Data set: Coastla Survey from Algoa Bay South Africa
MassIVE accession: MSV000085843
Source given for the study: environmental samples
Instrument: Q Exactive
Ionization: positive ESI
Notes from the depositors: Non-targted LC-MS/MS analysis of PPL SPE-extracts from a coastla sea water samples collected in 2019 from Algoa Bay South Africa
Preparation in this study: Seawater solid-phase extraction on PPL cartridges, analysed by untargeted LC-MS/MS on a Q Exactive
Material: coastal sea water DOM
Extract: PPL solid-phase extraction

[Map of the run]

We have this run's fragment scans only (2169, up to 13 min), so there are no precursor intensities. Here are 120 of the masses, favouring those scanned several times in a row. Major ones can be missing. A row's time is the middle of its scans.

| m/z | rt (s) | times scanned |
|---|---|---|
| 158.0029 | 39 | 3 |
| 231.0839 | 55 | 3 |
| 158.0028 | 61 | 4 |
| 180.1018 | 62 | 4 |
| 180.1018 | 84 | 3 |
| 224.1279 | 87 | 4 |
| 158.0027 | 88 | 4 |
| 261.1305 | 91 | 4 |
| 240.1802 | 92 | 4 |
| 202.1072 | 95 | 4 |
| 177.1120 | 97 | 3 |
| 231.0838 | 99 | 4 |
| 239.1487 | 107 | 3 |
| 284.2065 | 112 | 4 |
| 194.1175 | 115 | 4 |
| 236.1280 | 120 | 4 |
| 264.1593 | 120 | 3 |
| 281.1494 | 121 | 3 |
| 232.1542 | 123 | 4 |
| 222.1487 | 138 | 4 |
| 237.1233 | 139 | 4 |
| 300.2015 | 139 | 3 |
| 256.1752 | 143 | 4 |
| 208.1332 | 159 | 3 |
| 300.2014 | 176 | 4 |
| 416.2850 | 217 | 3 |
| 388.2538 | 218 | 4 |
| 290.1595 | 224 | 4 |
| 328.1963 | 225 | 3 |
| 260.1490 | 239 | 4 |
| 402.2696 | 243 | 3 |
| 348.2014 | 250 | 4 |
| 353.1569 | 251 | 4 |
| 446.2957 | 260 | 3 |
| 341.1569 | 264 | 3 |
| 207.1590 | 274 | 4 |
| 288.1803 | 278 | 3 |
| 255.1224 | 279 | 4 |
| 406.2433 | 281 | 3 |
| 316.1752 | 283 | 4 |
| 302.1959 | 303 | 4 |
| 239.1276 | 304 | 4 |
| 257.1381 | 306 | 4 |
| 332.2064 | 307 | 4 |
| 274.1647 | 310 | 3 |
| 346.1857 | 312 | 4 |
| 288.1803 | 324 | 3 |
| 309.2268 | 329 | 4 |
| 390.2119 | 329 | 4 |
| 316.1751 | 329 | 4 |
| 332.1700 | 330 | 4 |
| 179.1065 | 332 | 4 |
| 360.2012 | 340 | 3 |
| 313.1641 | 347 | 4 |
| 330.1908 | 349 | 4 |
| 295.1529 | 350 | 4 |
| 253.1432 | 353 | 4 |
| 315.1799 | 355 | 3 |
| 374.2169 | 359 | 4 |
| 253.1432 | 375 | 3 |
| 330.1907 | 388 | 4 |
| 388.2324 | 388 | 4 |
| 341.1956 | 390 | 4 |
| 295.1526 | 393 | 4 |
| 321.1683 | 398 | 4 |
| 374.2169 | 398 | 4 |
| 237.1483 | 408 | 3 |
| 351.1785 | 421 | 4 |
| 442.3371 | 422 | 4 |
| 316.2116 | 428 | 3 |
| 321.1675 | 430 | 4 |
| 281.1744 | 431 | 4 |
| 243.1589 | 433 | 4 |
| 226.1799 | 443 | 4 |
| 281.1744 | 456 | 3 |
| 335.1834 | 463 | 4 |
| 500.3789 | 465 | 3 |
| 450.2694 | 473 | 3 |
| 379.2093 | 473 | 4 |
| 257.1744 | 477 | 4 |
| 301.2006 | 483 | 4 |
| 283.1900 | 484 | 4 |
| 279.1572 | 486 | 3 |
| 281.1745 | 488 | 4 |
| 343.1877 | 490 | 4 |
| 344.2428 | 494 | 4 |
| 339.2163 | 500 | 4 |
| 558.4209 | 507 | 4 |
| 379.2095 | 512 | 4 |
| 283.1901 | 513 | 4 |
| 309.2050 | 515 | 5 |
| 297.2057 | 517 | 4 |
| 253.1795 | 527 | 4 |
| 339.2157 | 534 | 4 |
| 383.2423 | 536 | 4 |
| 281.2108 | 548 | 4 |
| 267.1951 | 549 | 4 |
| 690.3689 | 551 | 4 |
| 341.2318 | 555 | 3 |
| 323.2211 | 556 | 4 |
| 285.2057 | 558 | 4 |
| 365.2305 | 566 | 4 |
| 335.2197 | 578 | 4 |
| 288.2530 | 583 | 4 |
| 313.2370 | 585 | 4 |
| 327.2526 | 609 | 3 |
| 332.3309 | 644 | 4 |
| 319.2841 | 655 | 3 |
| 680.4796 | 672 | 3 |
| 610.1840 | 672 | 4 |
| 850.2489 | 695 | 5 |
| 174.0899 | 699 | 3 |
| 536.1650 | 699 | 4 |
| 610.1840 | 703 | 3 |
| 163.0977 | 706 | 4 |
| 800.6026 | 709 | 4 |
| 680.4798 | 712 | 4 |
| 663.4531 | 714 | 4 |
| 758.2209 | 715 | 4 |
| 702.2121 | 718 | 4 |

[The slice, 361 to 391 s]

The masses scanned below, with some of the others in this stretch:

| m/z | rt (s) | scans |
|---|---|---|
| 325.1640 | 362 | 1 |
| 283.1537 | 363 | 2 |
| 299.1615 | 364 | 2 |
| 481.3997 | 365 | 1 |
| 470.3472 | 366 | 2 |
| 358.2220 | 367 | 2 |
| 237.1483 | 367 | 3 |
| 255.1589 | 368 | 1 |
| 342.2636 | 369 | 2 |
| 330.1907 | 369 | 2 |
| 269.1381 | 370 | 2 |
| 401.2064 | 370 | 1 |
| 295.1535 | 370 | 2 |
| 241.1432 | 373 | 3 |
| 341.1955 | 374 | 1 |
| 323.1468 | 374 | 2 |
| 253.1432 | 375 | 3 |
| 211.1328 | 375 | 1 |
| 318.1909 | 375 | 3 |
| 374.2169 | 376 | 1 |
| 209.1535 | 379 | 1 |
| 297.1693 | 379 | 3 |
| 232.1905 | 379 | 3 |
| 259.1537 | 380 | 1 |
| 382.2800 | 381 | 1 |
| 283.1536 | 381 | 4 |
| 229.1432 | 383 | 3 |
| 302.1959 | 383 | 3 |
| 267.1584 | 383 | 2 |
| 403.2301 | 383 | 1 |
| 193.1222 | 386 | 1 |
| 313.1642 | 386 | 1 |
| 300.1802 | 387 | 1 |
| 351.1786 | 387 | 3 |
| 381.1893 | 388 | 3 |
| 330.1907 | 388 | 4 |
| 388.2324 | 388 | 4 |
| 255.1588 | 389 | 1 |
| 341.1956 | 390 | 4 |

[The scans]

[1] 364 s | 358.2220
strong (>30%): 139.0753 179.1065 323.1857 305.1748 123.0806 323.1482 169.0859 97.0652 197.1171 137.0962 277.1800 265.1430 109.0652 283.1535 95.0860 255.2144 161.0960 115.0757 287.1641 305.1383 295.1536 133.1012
Likely formula C18H28O6 ([M+NH4]+, ion C18H32NO6+).
Fragment ions: 95.0860: C7H11+ | 97.0652: C6H9O+ | 109.0652: C7H9O+ | 115.0757: C6H11O2+ | 133.1012: C10H13+ | 139.0753: C8H11O2+ | 161.0960: C11H13O+ | 169.0859: C9H13O3+ | 179.1065: C11H15O2+ | 197.1171: C11H17O3+ | 265.1430: C15H21O4+ | 277.1800: C17H25O3+ | 287.1641: C18H23O3+ | 295.1536: C16H23O5+ | 305.1748: C18H25O4+ | 323.1857: C18H27O5+

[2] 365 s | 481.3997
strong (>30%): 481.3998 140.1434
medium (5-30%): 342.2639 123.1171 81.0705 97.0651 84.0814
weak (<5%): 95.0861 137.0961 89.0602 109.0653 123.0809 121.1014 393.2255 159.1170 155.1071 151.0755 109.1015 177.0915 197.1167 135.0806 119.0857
[M+H]+ of C28H52N2O4, probably Bis(2,2,6,6-tetramethyl-4-piperidyl)sebacate, CC1(C)CC(OC(=O)CCCCCCCCC(=O)OC2CC(C)(C)NC(C)(C)C2)CC(C)(C)N1.
Fragment ions: 81.0705: C6H9+ | 84.0814: C5H10N+ tetrahydropyridinium (piperidine type) | 95.0861: C7H11+ | 97.0651: C6H9O+ | 109.0653: C7H9O+ | 123.1171: C9H15+ | 140.1434: C9H18N+ from *C1CC(C)(C)NC(C)(C)C1 | 342.2639: C19H36NO4+ from *OC(=O)CCCCCCCCC(=O)OC1CC(C)(C)NC(C)(C)C1 | 481.3998: C28H53N2O4+ (precursor)
Chance of each structure for C28H52N2O4 [M+H]+: Bis(2,2,6,6-tetramethyl-4-piperidyl)sebacate, CC1(C)CC(OC(=O)CCCCCCCCC(=O)OC2CC(C)(C)NC(C)(C)C2)CC(C)(C)N1, p=0.77 | not listed, p=0.23

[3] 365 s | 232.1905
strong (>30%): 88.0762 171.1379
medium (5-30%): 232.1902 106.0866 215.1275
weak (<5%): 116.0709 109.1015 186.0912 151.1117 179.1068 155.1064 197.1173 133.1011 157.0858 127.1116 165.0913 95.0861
The ion is C12H26NO3+.
Fragment ions: 88.0762: C4H10NO+ | 106.0866: C4H12NO2+ | 171.1379: C10H19O2+ | 232.1902: C12H26NO3+ (precursor)

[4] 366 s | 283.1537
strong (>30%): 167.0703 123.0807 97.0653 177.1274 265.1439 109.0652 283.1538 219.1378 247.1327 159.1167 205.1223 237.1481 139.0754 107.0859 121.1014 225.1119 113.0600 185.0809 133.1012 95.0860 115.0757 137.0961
The ion is C15H23O5+.
Fragment ions: 95.0860: C7H11+ | 97.0653: C6H9O+ | 107.0859: C8H11+ | 109.0652: C7H9O+ | 113.0600: C6H9O2+ | 115.0757: C6H11O2+ | 133.1012: C10H13+ | 139.0754: C8H11O2+ | 159.1167: C12H15+ | 167.0703: C9H11O3+ | 177.1274: C12H17O+ | 185.0809: C9H13O4+ | 205.1223: C13H17O2+ | 219.1378: C14H19O2+ | 225.1119: C12H17O4+ | 237.1481: C14H21O3+ | 247.1327: C15H19O3+ | 265.1439: C15H21O4+ | 283.1538: C15H23O5+ (precursor)

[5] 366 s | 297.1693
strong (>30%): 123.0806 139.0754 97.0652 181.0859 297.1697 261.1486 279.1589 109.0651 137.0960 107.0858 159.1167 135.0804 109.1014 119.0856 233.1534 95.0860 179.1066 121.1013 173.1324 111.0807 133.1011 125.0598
The ion is C16H25O5+.
Fragment ions: 95.0860: C7H11+ | 97.0652: C6H9O+ | 107.0858: C8H11+ | 109.0651: C7H9O+ | 109.1014: C8H13+ | 111.0807: C7H11O+ | 119.0856: C9H11+ | 125.0598: C7H9O2+ | 133.1011: C10H13+ | 135.0804: C9H11O+ | 139.0754: C8H11O2+ | 159.1167: C12H15+ | 173.1324: C13H17+ | 179.1066: C11H15O2+ | 181.0859: C10H13O3+ | 233.1534: C15H21O2+ | 261.1486: C16H21O3+ | 279.1589: C16H23O4+ | 297.1697: C16H25O5+ (precursor)

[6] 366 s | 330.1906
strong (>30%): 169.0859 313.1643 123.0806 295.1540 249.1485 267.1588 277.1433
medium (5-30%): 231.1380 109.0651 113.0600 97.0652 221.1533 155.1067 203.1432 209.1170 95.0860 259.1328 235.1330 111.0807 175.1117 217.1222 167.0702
Likely formula C16H24O6 ([M+NH4]+, ion C16H28NO6+).
Fragment ions: 95.0860: C7H11+ | 97.0652: C6H9O+ | 109.0651: C7H9O+ | 111.0807: C7H11O+ | 113.0600: C6H9O2+ | 155.1067: C9H15O2+ | 167.0702: C9H11O3+ | 169.0859: C9H13O3+ | 175.1117: C12H15O+ | 203.1432: C14H19O+ | 209.1170: C12H17O3+ | 217.1222: C14H17O2+ | 221.1533: C14H21O2+ | 231.1380: C15H19O2+ | 235.1330: C14H19O3+ | 249.1485: C15H21O3+ | 259.1328: C16H19O3+ | 267.1588: C15H23O4+ | 277.1433: C16H21O4+ | 295.1540: C16H23O5+ | 313.1643: C16H25O6+

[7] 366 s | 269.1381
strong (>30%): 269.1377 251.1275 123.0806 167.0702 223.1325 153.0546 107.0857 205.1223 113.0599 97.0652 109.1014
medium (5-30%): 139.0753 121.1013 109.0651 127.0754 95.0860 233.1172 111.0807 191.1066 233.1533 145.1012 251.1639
The ion is C14H21O5+.
Fragment ions: 95.0860: C7H11+ | 97.0652: C6H9O+ | 107.0857: C8H11+ | 109.0651: C7H9O+ | 109.1014: C8H13+ | 111.0807: C7H11O+ | 113.0599: C6H9O2+ | 127.0754: C7H11O2+ | 139.0753: C8H11O2+ | 145.1012: C11H13+ | 153.0546: C8H9O3+ | 167.0702: C9H11O3+ | 191.1066: C12H15O2+ | 205.1223: C13H17O2+ | 223.1325: C13H19O3+ | 233.1172: C14H17O3+ | 251.1275: C14H19O4+ | 269.1377: C14H21O5+ (precursor)

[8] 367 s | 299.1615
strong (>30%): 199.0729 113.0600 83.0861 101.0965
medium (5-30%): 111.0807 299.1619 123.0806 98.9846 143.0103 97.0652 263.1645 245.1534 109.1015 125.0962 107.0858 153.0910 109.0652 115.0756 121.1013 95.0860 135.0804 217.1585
Small ions: 135.0804 C9H11O+, 125.0962 C8H13O+, 115.0756 C6H11O2+, 113.0600 C6H9O2+, 111.0807 C7H11O+, 109.1015 C8H13+, 109.0652 C7H9O+, 107.0858 C8H11+, 101.0965 C6H13O+, 97.0652 C6H9O+, 95.0860 C7H11+, 83.0861 C6H11+. Candidate ion formulas, none certain: C12H28O6P+ 0.30.

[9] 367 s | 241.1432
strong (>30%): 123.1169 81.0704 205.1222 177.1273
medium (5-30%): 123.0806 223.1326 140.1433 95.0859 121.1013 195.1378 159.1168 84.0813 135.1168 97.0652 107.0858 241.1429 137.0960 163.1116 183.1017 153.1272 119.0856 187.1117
Formula C13H20O4 ([M+H]+), rings plus double bonds: 4. No structure assigned.
Fragment ions: 81.0704: C6H9+ | 95.0859: C7H11+ | 97.0652: C6H9O+ | 107.0858: C8H11+ | 119.0856: C9H11+ | 123.1169: C9H15+ | 135.1168: C10H15+ | 153.1272: C10H17O+ | 159.1168: C12H15+ | 163.1116: C11H15O+ | 177.1273: C12H17O+ | 183.1017: C10H15O3+ | 187.1117: C13H15O+ | 195.1378: C12H19O2+ | 205.1222: C13H17O2+ | 223.1326: C13H19O3+ | 241.1429: C13H21O4+ (precursor)

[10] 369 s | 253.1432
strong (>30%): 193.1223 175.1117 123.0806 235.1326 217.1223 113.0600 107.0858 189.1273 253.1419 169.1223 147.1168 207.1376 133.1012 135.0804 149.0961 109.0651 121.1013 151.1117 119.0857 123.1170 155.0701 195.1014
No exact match. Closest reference: artemisinin, CC1CCC2C(C)C(=O)OC3OC4(C)CCC1C32OO4 ([M+H-H2O]+ 265.1434), shifted by -12.0000 (-C). (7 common, 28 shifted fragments) That gives C14H21O4+. Treat the relationship as a lead only.
Fragment ions: 107.0858: C8H11+ | 109.0651: C7H9O+ | 113.0600: C6H9O2+ | 119.0857: C9H11+ | 133.1012: C10H13+ | 135.0804: C9H11O+ | 147.1168: C11H15+ | 149.0961: C10H13O+ | 151.1117: C10H15O+ | 175.1117: C12H15O+ | 189.1273: C13H17O+ | 193.1223: C12H17O2+ | 195.1014: C11H15O3+ | 207.1376: C13H19O2+ | 217.1223: C14H17O2+ | 235.1326: C14H19O3+ | 253.1419: C14H21O4+ (precursor)

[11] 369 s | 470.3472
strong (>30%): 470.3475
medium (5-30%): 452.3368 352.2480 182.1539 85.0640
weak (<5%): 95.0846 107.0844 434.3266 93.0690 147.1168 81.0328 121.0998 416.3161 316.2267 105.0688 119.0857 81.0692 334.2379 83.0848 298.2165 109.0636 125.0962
Precursor loses H2O to 452.3368, 2 H2O to 434.3266, 3 H2O to 416.3161. Candidate ion formulas, none certain: C26H48NO6+ 0.96. If right, neutral C26H47NO6, [M+H]+. Under C26H48NO6+: fragments: 452.3368 C26H46NO5+, 434.3266 C26H44NO4+, 416.3161 C26H42NO3+, 352.2480 C20H34NO4+, 182.1539 C11H20NO+, 147.1168 C11H15+, 125.0962 C8H13O+, 119.0857 C9H11+, 85.0640 C5H9O+, 83.0848 C6H11+, 81.0692 C6H9+, 81.0328 C5H5O+.

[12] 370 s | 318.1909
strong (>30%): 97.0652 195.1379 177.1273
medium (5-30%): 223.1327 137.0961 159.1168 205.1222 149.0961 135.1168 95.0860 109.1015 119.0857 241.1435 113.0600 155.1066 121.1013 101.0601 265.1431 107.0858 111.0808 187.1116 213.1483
The ion is C15H28NO6+.
Fragment ions: 95.0860: C7H11+ | 97.0652: C6H9O+ | 101.0601: C5H9O2+ | 107.0858: C8H11+ | 109.1015: C8H13+ | 111.0808: C7H11O+ | 113.0600: C6H9O2+ | 119.0857: C9H11+ | 135.1168: C10H15+ | 149.0961: C10H13O+ | 155.1066: C9H15O2+ | 159.1168: C12H15+ | 177.1273: C12H17O+ | 187.1116: C13H15O+ | 195.1379: C12H19O2+ | 205.1222: C13H17O2+ | 213.1483: C12H21O3+ | 223.1327: C13H19O3+ | 241.1435: C13H21O4+ | 265.1431: C15H21O4+

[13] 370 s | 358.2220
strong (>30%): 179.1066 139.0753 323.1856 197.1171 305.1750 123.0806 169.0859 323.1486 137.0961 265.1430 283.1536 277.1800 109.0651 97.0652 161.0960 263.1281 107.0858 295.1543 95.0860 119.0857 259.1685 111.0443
The ion is C18H32NO6+.
Fragment ions: 95.0860: C7H11+ | 97.0652: C6H9O+ | 107.0858: C8H11+ | 109.0651: C7H9O+ | 111.0443: C6H7O2+ | 119.0857: C9H11+ | 139.0753: C8H11O2+ | 161.0960: C11H13O+ | 169.0859: C9H13O3+ | 179.1066: C11H15O2+ | 197.1171: C11H17O3+ | 263.1281: C15H19O4+ | 265.1430: C15H21O4+ | 277.1800: C17H25O3+ | 283.1536: C15H23O5+ | 295.1543: C16H23O5+ | 305.1750: C18H25O4+ | 323.1856: C18H27O5+

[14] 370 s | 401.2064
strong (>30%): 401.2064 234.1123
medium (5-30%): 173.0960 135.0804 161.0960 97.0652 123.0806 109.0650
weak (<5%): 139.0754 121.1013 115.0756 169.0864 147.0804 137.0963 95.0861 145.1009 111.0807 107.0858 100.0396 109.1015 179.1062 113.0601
Ion formula probably C22H29N2O5+.
Fragment ions: 95.0861: C7H11+ | 97.0652: C6H9O+ | 100.0396: C4H6NO2+ | 107.0858: C8H11+ | 109.0650: C7H9O+ | 109.1015: C8H13+ | 111.0807: C7H11O+ | 113.0601: C6H9O2+ | 115.0756: C6H11O2+ | 135.0804: C9H11O+ | 139.0754: C8H11O2+ | 145.1009: C11H13+ | 147.0804: C10H11O+ | 161.0960: C11H13O+ | 169.0864: C9H13O3+ | 173.0960: C12H13O+ | 179.1062: C11H15O2+ | 234.1123: C13H16NO3+ | 401.2064: C22H29N2O5+ (precursor)

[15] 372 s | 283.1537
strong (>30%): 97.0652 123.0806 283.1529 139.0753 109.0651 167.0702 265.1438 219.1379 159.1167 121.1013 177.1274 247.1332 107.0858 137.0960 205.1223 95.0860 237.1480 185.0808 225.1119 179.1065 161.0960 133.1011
The ion is C15H23O5+.
Fragment ions: 95.0860: C7H11+ | 97.0652: C6H9O+ | 107.0858: C8H11+ | 109.0651: C7H9O+ | 133.1011: C10H13+ | 139.0753: C8H11O2+ | 159.1167: C12H15+ | 161.0960: C11H13O+ | 167.0702: C9H11O3+ | 177.1274: C12H17O+ | 179.1065: C11H15O2+ | 185.0808: C9H13O4+ | 205.1223: C13H17O2+ | 219.1379: C14H19O2+ | 225.1119: C12H17O4+ | 237.1480: C14H21O3+ | 247.1332: C15H19O3+ | 265.1438: C15H21O4+ | 283.1529: C15H23O5+ (precursor)

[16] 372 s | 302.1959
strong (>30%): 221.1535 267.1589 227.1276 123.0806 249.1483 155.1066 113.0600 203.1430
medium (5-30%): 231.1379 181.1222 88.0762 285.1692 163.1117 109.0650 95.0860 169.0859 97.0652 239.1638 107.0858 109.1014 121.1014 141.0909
The ion is C15H28NO5+.
Fragment ions: 95.0860: C7H11+ | 97.0652: C6H9O+ | 107.0858: C8H11+ | 109.0650: C7H9O+ | 109.1014: C8H13+ | 113.0600: C6H9O2+ | 141.0909: C8H13O2+ | 155.1066: C9H15O2+ | 163.1117: C11H15O+ | 169.0859: C9H13O3+ | 181.1222: C11H17O2+ | 203.1430: C14H19O+ | 221.1535: C14H21O2+ | 227.1276: C12H19O4+ | 231.1379: C15H19O2+ | 239.1638: C14H23O3+ | 249.1483: C15H21O3+ | 267.1589: C15H23O4+

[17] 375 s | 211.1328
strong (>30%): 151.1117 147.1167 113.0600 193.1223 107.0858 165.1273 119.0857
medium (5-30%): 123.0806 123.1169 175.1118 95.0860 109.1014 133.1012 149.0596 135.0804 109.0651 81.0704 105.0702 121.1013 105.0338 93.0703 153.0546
The ion is C12H19O3+.
Fragment ions: 81.0704: C6H9+ | 93.0703: C7H9+ | 95.0860: C7H11+ | 105.0338: C7H5O+ | 105.0702: C8H9+ | 107.0858: C8H11+ | 109.0651: C7H9O+ | 109.1014: C8H13+ | 113.0600: C6H9O2+ | 119.0857: C9H11+ | 123.1169: C9H15+ | 133.1012: C10H13+ | 135.0804: C9H11O+ | 147.1167: C11H15+ | 149.0596: C9H9O2+ | 151.1117: C10H15O+ | 153.0546: C8H9O3+ | 165.1273: C11H17O+ | 175.1118: C12H15O+ | 193.1223: C12H17O2+

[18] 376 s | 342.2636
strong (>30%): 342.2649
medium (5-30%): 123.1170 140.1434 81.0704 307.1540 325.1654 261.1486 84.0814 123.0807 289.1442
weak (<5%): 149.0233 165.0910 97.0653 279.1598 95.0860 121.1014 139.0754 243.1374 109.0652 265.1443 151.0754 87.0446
The ion is C19H36NO4+.
Fragment ions: 81.0704: C6H9+ | 84.0814: C5H10N+ | 87.0446: C4H7O2+ | 95.0860: C7H11+ | 97.0653: C6H9O+ | 109.0652: C7H9O+ | 123.1170: C9H15+ | 139.0754: C8H11O2+ | 140.1434: C9H18N+ | 151.0754: C9H11O2+ | 165.0910: C10H13O2+ | 342.2649: C19H36NO4+ (precursor)

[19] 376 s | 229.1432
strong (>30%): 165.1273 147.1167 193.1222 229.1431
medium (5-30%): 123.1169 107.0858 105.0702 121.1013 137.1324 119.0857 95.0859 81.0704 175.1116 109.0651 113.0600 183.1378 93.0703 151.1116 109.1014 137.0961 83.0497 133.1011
Tentative: FA 12:2;O2 (C12H20O4, [M+H]+).
Fragment ions: 81.0704: C6H9+ | 83.0497: C5H7O+ | 93.0703: C7H9+ | 95.0859: C7H11+ | 105.0702: C8H9+ | 107.0858: C8H11+ | 109.0651: C7H9O+ | 109.1014: C8H13+ | 113.0600: C6H9O2+ | 119.0857: C9H11+ | 123.1169: C9H15+ | 133.1011: C10H13+ | 137.1324: C10H17+ | 147.1167: C11H15+ | 165.1273: C11H17O+ | 175.1116: C12H15O+ | 183.1378: C11H19O2+ | 193.1222: C12H17O2+ | 229.1431: C12H21O4+ (precursor)

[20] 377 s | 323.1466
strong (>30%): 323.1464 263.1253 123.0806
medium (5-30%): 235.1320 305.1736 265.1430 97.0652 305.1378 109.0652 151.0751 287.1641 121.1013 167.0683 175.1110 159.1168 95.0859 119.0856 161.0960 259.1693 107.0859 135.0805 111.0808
Likely formula C15H24O6 ([M+Na]+, ion C15H24NaO6+). This ion alone may not settle the call.
Fragment ions: 95.0859: C7H11+ | 97.0652: C6H9O+ | 107.0859: C8H11+ | 109.0652: C7H9O+ | 111.0808: C7H11O+ | 119.0856: C9H11+ | 135.0805: C9H11O+ | 151.0751: C9H11O2+ | 159.1168: C12H15+ | 161.0960: C11H13O+ | 167.0683: C7H12NaO3+ | 263.1253: C13H20NaO4+ | 265.1430: C15H21O4+ | 323.1464: C15H24NaO6+ (precursor)

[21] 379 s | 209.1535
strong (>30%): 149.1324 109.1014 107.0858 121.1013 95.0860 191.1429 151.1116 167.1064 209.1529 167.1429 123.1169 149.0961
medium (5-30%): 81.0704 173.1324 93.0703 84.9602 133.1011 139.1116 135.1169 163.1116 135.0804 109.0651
The ion is C13H21O2+.
Fragment ions: 81.0704: C6H9+ | 93.0703: C7H9+ | 95.0860: C7H11+ | 107.0858: C8H11+ | 109.0651: C7H9O+ | 109.1014: C8H13+ | 123.1169: C9H15+ | 133.1011: C10H13+ | 135.0804: C9H11O+ | 135.1169: C10H15+ | 139.1116: C9H15O+ | 149.0961: C10H13O+ | 149.1324: C11H17+ | 151.1116: C10H15O+ | 163.1116: C11H15O+ | 167.1064: C10H15O2+ | 167.1429: C11H19O+ | 173.1324: C13H17+ | 191.1429: C13H19O+ | 209.1529: C13H21O2+ (precursor)

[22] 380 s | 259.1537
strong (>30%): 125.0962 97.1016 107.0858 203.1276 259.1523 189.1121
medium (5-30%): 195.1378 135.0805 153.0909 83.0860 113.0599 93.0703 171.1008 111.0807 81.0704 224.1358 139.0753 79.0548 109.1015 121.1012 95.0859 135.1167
The ion is C13H23O5+.
Fragment ions: 79.0548: C6H7+ | 81.0704: C6H9+ | 83.0860: C6H11+ | 93.0703: C7H9+ | 95.0859: C7H11+ | 97.1016: C7H13+ | 107.0858: C8H11+ | 109.1015: C8H13+ | 111.0807: C7H11O+ | 113.0599: C6H9O2+ | 125.0962: C8H13O+ | 135.0805: C9H11O+ | 135.1167: C10H15+ | 139.0753: C8H11O2+ | 153.0909: C9H13O2+ | 189.1121: C9H17O4+ | 195.1378: C12H19O2+ | 203.1276: C10H19O4+ | 259.1523: C13H23O5+ (precursor)

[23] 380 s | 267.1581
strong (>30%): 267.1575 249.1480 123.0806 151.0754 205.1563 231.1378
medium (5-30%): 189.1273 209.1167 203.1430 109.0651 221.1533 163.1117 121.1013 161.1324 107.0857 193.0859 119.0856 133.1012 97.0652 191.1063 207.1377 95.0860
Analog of parthenolide (C=C1C(=O)OC2C1CCC(C)=CCCC1(C)OC21); mass difference +18.0106, +H2O. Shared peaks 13, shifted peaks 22. Ion formula C15H23O4+. Likely change: water added: a hydrated form, or a less dehydrated ion of the same compound. The formula is firmer than the structure.
Fragment ions: 95.0860: C7H11+ | 97.0652: C6H9O+ | 107.0857: C8H11+ | 109.0651: C7H9O+ | 119.0856: C9H11+ | 133.1012: C10H13+ | 151.0754: C9H11O2+ | 161.1324: C12H17+ | 163.1117: C11H15O+ | 189.1273: C13H17O+ | 191.1063: C12H15O2+ | 193.0859: C11H13O3+ | 203.1430: C14H19O+ | 207.1377: C13H19O2+ | 209.1167: C12H17O3+ | 221.1533: C14H21O2+ | 231.1378: C15H19O2+ | 249.1480: C15H21O3+ | 267.1575: C15H23O4+ (precursor)

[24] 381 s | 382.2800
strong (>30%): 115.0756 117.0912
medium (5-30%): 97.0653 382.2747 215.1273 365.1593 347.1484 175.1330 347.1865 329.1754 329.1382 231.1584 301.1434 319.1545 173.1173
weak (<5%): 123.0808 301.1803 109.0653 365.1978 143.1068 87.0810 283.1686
Likely formula C18H36O7 ([M+NH4]+, ion C18H40NO7+).
Fragment ions: 97.0653: C6H9O+ | 115.0756: C6H11O2+ | 117.0912: C6H13O2+ | 173.1173: C9H17O3+ | 175.1330: C9H19O3+

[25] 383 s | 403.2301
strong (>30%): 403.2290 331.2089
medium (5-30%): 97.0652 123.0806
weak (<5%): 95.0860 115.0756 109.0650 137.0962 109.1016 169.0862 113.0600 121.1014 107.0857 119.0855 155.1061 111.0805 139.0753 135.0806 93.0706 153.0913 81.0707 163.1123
Candidate ion formulas, none certain: C24H35O3S+ 0.82. Under C24H35O3S+: fragments: 331.2089 C21H31OS+, 115.0756 C6H11O2+, 109.1016 C8H13+, 109.0650 C7H9O+, 97.0652 C6H9O+, 95.0860 C7H11+.

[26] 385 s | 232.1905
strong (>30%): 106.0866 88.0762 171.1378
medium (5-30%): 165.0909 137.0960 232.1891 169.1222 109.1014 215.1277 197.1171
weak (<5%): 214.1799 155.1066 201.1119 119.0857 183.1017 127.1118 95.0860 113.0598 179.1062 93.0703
Tentatively N,N-bis(2-hydroxyethyl)octanamide, CCCCCCCC(=O)N(CCO)CCO (C12H25NO3, [M+H]+). Class: Fatty Acyls.
Fragment ions: 88.0762: C4H10NO+ | 106.0866: C4H12NO2+ | 109.1014: C8H13+ | 155.1066: C9H15O2+ | 169.1222: C10H17O2+ | 171.1378: C10H19O2+ | 214.1799: C12H24NO2+ | 232.1891: C12H26NO3+ (precursor)
Chance of each structure for C12H25NO3 [M+H]+: N,N-bis(2-hydroxyethyl)octanamide, CCCCCCCC(=O)N(CCO)CCO, p=0.61 | not listed, p=0.39

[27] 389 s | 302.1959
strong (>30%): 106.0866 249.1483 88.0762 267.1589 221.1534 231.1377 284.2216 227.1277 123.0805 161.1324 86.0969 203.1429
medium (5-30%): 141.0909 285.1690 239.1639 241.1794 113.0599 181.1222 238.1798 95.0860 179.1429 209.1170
The ion is C15H28NO5+.
Fragment ions: 95.0860: C7H11+ | 113.0599: C6H9O2+ | 141.0909: C8H13O2+ | 161.1324: C12H17+ | 179.1429: C12H19O+ | 181.1222: C11H17O2+ | 203.1429: C14H19O+ | 209.1170: C12H17O3+ | 221.1534: C14H21O2+ | 227.1277: C12H19O4+ | 231.1377: C15H19O2+ | 238.1798: C14H24NO2+ | 239.1639: C14H23O3+ | 241.1794: C14H25O3+ | 249.1483: C15H21O3+ | 267.1589: C15H23O4+

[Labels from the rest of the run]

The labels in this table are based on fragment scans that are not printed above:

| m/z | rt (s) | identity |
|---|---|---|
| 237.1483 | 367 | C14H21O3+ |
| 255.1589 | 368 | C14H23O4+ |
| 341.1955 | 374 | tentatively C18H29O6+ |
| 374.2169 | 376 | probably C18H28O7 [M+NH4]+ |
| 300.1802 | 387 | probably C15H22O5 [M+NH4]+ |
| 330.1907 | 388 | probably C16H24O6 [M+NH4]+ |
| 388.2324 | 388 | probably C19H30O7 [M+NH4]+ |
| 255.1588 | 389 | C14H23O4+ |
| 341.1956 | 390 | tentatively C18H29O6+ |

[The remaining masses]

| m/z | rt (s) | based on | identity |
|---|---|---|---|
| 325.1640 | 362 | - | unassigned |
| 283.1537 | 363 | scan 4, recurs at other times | C15H23O5+ (perhaps background, or a peak's tail) |
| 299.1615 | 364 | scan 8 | unassigned |
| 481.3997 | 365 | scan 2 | likely Bis(2,2,6,6-tetramethyl-4-piperidyl)sebacate, C28H52N2O4 [M+H]+, usually a lab contaminant |
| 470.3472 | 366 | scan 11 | unassigned |
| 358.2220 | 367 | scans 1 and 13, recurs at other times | probably C18H28O6 [M+NH4]+ (perhaps background, or a peak's tail) |
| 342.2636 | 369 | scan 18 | C19H36NO4+ |
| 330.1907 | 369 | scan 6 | probably C16H24O6 [M+NH4]+ |
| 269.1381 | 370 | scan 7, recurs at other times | C14H21O5+ (perhaps background, or a peak's tail) |
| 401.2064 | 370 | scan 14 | tentatively C22H29N2O5+ |
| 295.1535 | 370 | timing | probably [M+H-H2O]+ of the molecule that gives 330.1907 (C16H24O6) |
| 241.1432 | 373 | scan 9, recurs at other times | probably C13H20O4 [M+H]+ (perhaps background, or a peak's tail) |
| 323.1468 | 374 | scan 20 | probably C15H24O6 [M+Na]+ |
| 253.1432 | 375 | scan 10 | C14H21O4+ |
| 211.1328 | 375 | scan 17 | C12H19O3+ |
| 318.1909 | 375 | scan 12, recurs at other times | C15H28NO6+ (perhaps background, or a peak's tail) |
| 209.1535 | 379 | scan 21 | C13H21O2+ |
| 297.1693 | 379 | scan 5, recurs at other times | C16H25O5+ (perhaps background, or a peak's tail) |
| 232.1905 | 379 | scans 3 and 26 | tentatively N,N-bis(2-hydroxyethyl)octanamide, C12H25NO3 [M+H]+, usually a lab contaminant |
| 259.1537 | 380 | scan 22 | C13H23O5+ |
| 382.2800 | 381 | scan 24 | probably C18H36O7 [M+NH4]+ |
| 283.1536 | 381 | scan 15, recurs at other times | C15H23O5+ (perhaps background, or a peak's tail) |
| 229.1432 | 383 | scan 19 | tentatively FA 12:2;O2 or an isomer, C12H20O4 [M+H]+ |
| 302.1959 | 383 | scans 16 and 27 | C15H28NO5+ |
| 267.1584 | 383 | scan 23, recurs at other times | C15H23O4+ (perhaps background, or a peak's tail) |
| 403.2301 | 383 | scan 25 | unassigned |
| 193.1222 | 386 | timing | probably [M+H-2H2O]+ of the molecule that gives 229.1432 (tentatively FA 12:2;O2 or an isomer) |
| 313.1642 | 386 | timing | probably [M+H]+ of the molecule that gives 330.1907 (C16H24O6) |
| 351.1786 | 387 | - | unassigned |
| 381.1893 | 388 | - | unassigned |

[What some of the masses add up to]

- At 369 s, 2 masses probably come from one molecule, C16H24O6: 330.1907 [M+NH4]+ and 295.1535 [M+H-H2O]+.
- At 383 s, 2 masses probably come from one molecule, tentatively FA 12:2;O2 or an isomer (C12H20O4): 229.1432 [M+H]+ and 193.1222 [M+H-2H2O]+.
- At 388 s, 2 masses probably come from one molecule, C16H24O6: 330.1907 [M+NH4]+ and 313.1642 [M+H]+.